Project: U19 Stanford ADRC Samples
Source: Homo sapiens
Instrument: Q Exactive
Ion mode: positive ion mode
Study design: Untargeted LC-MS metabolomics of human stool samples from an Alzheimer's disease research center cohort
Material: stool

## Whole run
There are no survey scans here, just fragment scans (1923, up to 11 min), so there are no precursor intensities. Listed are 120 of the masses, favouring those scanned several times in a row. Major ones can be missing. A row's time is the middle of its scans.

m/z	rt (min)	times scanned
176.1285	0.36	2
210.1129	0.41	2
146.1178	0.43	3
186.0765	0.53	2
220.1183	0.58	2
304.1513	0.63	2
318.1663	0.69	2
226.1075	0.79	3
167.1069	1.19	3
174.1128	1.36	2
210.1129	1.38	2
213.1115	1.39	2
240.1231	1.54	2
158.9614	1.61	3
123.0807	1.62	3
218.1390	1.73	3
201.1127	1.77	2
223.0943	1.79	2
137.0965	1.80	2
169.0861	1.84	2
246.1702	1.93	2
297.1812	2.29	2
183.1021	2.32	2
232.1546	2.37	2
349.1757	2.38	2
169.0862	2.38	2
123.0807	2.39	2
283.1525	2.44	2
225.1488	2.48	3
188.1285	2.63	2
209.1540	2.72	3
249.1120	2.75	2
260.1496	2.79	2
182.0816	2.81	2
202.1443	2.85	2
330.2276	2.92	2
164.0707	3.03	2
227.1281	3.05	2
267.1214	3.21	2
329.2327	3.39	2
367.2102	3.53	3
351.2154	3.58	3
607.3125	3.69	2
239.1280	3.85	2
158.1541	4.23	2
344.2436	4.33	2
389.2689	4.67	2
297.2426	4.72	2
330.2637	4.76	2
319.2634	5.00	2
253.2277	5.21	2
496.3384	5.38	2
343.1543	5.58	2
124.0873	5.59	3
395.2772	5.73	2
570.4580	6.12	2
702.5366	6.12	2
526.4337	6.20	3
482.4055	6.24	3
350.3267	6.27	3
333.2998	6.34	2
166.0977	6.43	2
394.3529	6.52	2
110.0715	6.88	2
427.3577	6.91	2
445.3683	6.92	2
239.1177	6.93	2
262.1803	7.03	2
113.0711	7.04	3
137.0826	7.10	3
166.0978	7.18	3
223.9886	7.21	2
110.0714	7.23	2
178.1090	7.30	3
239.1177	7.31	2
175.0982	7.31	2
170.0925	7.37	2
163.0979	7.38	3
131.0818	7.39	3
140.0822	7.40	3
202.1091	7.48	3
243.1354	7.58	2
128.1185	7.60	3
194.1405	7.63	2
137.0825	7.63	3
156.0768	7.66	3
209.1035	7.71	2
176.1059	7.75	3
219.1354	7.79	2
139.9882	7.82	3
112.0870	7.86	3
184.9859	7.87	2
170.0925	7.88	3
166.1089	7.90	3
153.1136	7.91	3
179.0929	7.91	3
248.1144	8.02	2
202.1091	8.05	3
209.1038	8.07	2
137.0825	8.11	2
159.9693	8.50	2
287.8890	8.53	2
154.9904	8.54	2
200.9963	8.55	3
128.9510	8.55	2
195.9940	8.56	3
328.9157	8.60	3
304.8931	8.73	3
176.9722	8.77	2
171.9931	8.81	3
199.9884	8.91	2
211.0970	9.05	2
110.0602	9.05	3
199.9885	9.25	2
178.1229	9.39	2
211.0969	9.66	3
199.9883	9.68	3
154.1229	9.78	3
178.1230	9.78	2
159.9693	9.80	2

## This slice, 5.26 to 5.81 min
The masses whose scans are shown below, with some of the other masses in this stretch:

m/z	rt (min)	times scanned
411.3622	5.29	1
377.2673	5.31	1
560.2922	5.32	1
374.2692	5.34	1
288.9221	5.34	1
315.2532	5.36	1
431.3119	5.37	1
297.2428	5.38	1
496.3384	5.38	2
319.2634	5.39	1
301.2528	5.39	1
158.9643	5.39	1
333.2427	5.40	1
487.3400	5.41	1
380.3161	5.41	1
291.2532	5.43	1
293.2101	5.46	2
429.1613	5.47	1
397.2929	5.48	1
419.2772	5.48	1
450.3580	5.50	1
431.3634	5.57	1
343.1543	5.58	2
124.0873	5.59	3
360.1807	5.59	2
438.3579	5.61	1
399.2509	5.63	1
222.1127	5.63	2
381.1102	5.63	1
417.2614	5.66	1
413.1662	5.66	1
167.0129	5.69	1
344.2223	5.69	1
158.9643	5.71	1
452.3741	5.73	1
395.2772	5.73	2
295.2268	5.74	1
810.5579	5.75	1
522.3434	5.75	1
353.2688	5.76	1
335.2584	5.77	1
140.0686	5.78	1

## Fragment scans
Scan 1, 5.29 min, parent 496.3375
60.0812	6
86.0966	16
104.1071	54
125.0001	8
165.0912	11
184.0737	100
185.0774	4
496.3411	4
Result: Ion formula C24H51NO7P+; adduct and structure open. Class: Glycerophospholipids.

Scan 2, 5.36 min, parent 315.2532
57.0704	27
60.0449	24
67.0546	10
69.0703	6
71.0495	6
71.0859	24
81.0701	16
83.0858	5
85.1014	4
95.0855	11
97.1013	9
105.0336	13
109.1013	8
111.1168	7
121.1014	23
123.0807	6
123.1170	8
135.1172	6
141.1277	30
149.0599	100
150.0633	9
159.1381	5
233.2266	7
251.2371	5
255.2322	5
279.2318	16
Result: Ion C18H35O4+, likely [M+H]+ of C18H34O4; structure open.

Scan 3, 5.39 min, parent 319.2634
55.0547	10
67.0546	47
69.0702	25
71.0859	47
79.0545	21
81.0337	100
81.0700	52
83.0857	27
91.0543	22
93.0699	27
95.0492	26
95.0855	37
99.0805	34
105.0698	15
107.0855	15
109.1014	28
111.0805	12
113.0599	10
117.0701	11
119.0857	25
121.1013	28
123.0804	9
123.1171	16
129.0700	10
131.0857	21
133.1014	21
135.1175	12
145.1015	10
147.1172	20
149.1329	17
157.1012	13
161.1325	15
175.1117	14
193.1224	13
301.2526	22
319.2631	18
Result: Ion formula C21H35O2+; adduct and structure open.

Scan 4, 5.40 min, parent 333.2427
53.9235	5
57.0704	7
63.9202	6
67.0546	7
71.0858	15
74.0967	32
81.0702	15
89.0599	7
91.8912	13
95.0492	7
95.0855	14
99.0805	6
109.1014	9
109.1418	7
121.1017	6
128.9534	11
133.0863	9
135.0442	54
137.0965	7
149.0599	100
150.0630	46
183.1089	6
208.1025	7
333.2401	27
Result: Ion formula probably C21H33O3+.
Chance of each structure for C21H32O3 [M+H]+:
  2-Tetradecanone, 14-(1,3-benzodioxol-5-yl)-, CC(=O)CCCCCCCCCCCCc1ccc2c(c1)OCO2, p=11%
  CCC(C)(O)CCCC(=CCCc1ccc2c(c1)OCO2)C(C)C, p=7%
  other, p=82%

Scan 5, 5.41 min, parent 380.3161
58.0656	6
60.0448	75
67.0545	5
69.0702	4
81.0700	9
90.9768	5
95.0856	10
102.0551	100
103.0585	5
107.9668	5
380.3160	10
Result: Ion formula C23H42NO3+; adduct and structure open.

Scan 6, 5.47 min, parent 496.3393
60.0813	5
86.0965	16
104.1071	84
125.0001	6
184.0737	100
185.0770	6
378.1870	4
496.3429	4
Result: lysophosphatidylcholine; LPC 16:0; C24H50NO7P; [M+H]+.

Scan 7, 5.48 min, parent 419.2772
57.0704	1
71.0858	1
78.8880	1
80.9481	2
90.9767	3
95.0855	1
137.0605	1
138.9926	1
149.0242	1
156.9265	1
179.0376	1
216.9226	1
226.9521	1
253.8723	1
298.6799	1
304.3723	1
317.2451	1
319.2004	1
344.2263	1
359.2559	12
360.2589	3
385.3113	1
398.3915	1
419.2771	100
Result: Ion C23H40NaO5+, likely [M+Na]+ of C23H40O5; structure open.
Chance of each structure for C23H40O5 [M+Na]+:
  CCCCCC=CCC=CCCCCCCCC(=O)C(O)C(O)COC(C)=O, p=4%
  C=CCCCCCCCC(OC(C)=O)C1CC(OC(C)=O)C(CCCCC)O1, p=3%
  CC(=O)OCC(O)CC(=O)CCCCCCCC=CCC=CCCCCCO (in silico), p=3%
  other, p=90%

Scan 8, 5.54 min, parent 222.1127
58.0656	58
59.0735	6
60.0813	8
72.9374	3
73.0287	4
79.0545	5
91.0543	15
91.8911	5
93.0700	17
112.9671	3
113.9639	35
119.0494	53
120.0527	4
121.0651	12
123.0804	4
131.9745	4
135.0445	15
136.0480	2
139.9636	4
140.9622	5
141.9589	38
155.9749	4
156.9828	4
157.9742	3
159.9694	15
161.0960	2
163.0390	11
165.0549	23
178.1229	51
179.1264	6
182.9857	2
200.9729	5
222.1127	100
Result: Ion formula C12H16NO3+; adduct and structure open.

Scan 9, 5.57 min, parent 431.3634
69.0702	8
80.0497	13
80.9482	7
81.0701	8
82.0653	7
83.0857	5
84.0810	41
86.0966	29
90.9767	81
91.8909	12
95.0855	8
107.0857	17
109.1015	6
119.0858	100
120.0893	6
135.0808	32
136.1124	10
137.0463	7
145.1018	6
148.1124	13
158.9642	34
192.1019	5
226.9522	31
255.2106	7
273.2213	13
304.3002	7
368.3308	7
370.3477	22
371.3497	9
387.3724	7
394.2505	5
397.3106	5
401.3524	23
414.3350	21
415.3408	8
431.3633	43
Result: Ion formula C27H47N2O2+; adduct and structure open.

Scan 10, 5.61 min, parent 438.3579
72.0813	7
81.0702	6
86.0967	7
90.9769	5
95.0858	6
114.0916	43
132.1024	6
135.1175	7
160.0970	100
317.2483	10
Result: Ion C26H48NO4+, likely [M+H]+ of C26H47NO4; structure open.

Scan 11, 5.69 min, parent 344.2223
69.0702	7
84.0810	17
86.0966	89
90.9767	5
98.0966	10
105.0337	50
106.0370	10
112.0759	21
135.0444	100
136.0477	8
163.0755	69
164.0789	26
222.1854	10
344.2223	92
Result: C21H29NO3, [M+H]+: Piperolein B or an isomer (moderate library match). c12ccc(C=CCCCCCCC(=O)N3CCCCC3)cc1OCO2

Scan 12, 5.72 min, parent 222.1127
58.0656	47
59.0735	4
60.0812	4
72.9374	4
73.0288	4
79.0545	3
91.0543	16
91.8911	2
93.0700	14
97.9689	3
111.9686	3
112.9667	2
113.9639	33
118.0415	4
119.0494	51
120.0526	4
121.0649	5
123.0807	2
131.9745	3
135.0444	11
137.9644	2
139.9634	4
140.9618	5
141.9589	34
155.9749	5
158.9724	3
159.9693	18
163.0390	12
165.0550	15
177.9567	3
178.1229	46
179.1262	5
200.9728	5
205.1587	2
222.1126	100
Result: Ion formula C12H16NO3+; adduct and structure open.

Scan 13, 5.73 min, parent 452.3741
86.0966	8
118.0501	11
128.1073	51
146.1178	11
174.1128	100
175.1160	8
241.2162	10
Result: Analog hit: FA 19:1 amide of leucine | [M+H]+ | delta +42.0106 | +C2H2O. Ion C27H50NO4+, neutral C27H49NO4. The scaffold is a hypothesis.

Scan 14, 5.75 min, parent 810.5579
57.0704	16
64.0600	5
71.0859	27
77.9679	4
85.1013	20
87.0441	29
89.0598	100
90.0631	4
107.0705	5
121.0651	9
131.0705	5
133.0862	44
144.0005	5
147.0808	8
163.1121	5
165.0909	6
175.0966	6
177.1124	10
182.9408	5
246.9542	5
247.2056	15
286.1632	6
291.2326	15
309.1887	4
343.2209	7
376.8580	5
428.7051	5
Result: Ion C41H80NO14+, likely [M+NH4]+ of C41H76O14; structure open.
Chance of each structure for C41H76O14 [M+NH4]+:
  CCCCCCCCCc1ccc(OCCOCCOCCOCCOCCOCCOCCOCCOCCOCCOCCOCCOCCO)cc1, p=44%
  CCCCCC(C)(CC)c1ccc(OCCOCCOCCOCCOCCOCCOCCOCCOCCOCCOCCOCCOCCO)cc1, p=4%
  CCCCCCC(C)(C)c1ccc(OCCOCCOCCOCCOCCOCCOCCOCCOCCOCCOCCOCCOCCO)cc1, p=4%
  CCC(C)CCC(CC)c1ccc(OCCOCCOCCOCCOCCOCCOCCOCCOCCOCCOCCOCCOCCO)cc1, p=3%
  other, p=45%

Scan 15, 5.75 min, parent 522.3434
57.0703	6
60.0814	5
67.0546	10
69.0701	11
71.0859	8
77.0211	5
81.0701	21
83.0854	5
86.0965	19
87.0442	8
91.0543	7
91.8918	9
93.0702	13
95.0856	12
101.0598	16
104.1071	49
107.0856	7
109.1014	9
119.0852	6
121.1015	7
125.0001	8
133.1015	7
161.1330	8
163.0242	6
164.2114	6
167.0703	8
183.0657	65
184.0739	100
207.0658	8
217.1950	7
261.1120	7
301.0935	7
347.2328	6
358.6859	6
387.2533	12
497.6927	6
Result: Ranked ion formulas (unconfirmed): C29H48NO7+ 0.89. By mass alone: 104.1071 C5H14NO+, 101.0598 C5H9O2+, 93.0702 C7H9+, 86.0965 C5H12N+, 81.0701 C6H9+.

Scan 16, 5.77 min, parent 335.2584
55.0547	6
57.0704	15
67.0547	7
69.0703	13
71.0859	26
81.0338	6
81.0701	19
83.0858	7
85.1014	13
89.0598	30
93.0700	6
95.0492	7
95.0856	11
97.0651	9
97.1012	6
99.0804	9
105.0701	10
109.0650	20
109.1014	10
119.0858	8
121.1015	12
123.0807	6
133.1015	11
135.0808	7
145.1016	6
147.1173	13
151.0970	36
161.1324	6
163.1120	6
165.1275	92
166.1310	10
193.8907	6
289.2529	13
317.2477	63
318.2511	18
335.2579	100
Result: Ion formula C21H35O3+; adduct and structure open.

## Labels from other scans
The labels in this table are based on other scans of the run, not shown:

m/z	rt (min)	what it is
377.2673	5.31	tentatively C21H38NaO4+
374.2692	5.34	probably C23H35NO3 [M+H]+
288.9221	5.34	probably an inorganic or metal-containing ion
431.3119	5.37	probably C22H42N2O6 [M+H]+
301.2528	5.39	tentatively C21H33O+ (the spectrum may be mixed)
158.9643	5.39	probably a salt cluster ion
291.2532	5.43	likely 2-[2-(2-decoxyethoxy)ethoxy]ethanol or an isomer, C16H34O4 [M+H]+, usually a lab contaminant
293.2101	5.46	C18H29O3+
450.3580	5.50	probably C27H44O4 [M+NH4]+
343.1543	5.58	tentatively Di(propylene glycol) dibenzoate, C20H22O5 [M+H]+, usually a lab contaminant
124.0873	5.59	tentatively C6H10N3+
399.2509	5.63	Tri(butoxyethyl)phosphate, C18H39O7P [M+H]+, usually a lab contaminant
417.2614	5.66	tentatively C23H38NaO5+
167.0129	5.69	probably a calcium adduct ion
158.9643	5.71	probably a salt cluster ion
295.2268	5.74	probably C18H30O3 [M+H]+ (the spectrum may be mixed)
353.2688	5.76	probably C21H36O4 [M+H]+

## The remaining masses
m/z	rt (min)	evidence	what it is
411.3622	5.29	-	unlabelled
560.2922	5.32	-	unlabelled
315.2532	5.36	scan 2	probably C18H34O4 [M+H]+
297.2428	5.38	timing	probably [M+H-H2O]+ of the molecule that gives 315.2532 (C18H34O4)
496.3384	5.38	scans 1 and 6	LPC 16:0, C24H50NO7P [M+H]+
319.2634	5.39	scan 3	C21H35O2+
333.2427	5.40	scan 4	tentatively C21H33O3+
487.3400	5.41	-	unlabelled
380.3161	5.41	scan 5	C23H42NO3+
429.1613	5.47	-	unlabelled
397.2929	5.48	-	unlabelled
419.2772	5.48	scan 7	probably C23H40O5 [M+Na]+
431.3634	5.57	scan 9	C27H47N2O2+
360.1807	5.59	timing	probably [M+NH4]+ of the molecule that gives 343.1543 (tentatively Di(propylene glycol) dibenzoate), usually a lab contaminant
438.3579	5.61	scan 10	probably C26H47NO4 [M+H]+
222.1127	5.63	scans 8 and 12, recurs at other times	C12H16NO3+ (perhaps background, or a peak's tail)
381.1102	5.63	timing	probably [M+K]+ of the molecule that gives 343.1543 (tentatively Di(propylene glycol) dibenzoate), usually a lab contaminant
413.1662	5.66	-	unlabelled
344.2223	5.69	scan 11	tentatively Piperolein B or an isomer, C21H29NO3 [M+H]+
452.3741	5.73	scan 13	probably C27H49NO4 [M+H]+
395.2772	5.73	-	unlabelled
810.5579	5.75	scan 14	probably C41H76O14 [M+NH4]+
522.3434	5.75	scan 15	unlabelled
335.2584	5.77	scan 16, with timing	probably [M+H-H2O]+ of the molecule that gives 353.2688 (C21H36O4)
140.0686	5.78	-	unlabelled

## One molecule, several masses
- At 5.36 min, 2 masses probably come from one molecule, C18H34O4: 315.2532 [M+H]+ and 297.2428 [M+H-H2O]+.
- At 5.58 min, 3 masses probably come from one molecule, tentatively Di(propylene glycol) dibenzoate (C20H22O5), usually a lab contaminant: 343.1543 [M+H]+, 360.1807 [M+NH4]+ and 381.1102 [M+K]+.
- At 5.76 min, 2 masses probably come from one molecule, C21H36O4: 353.2688 [M+H]+ and 335.2584 [M+H-H2O]+.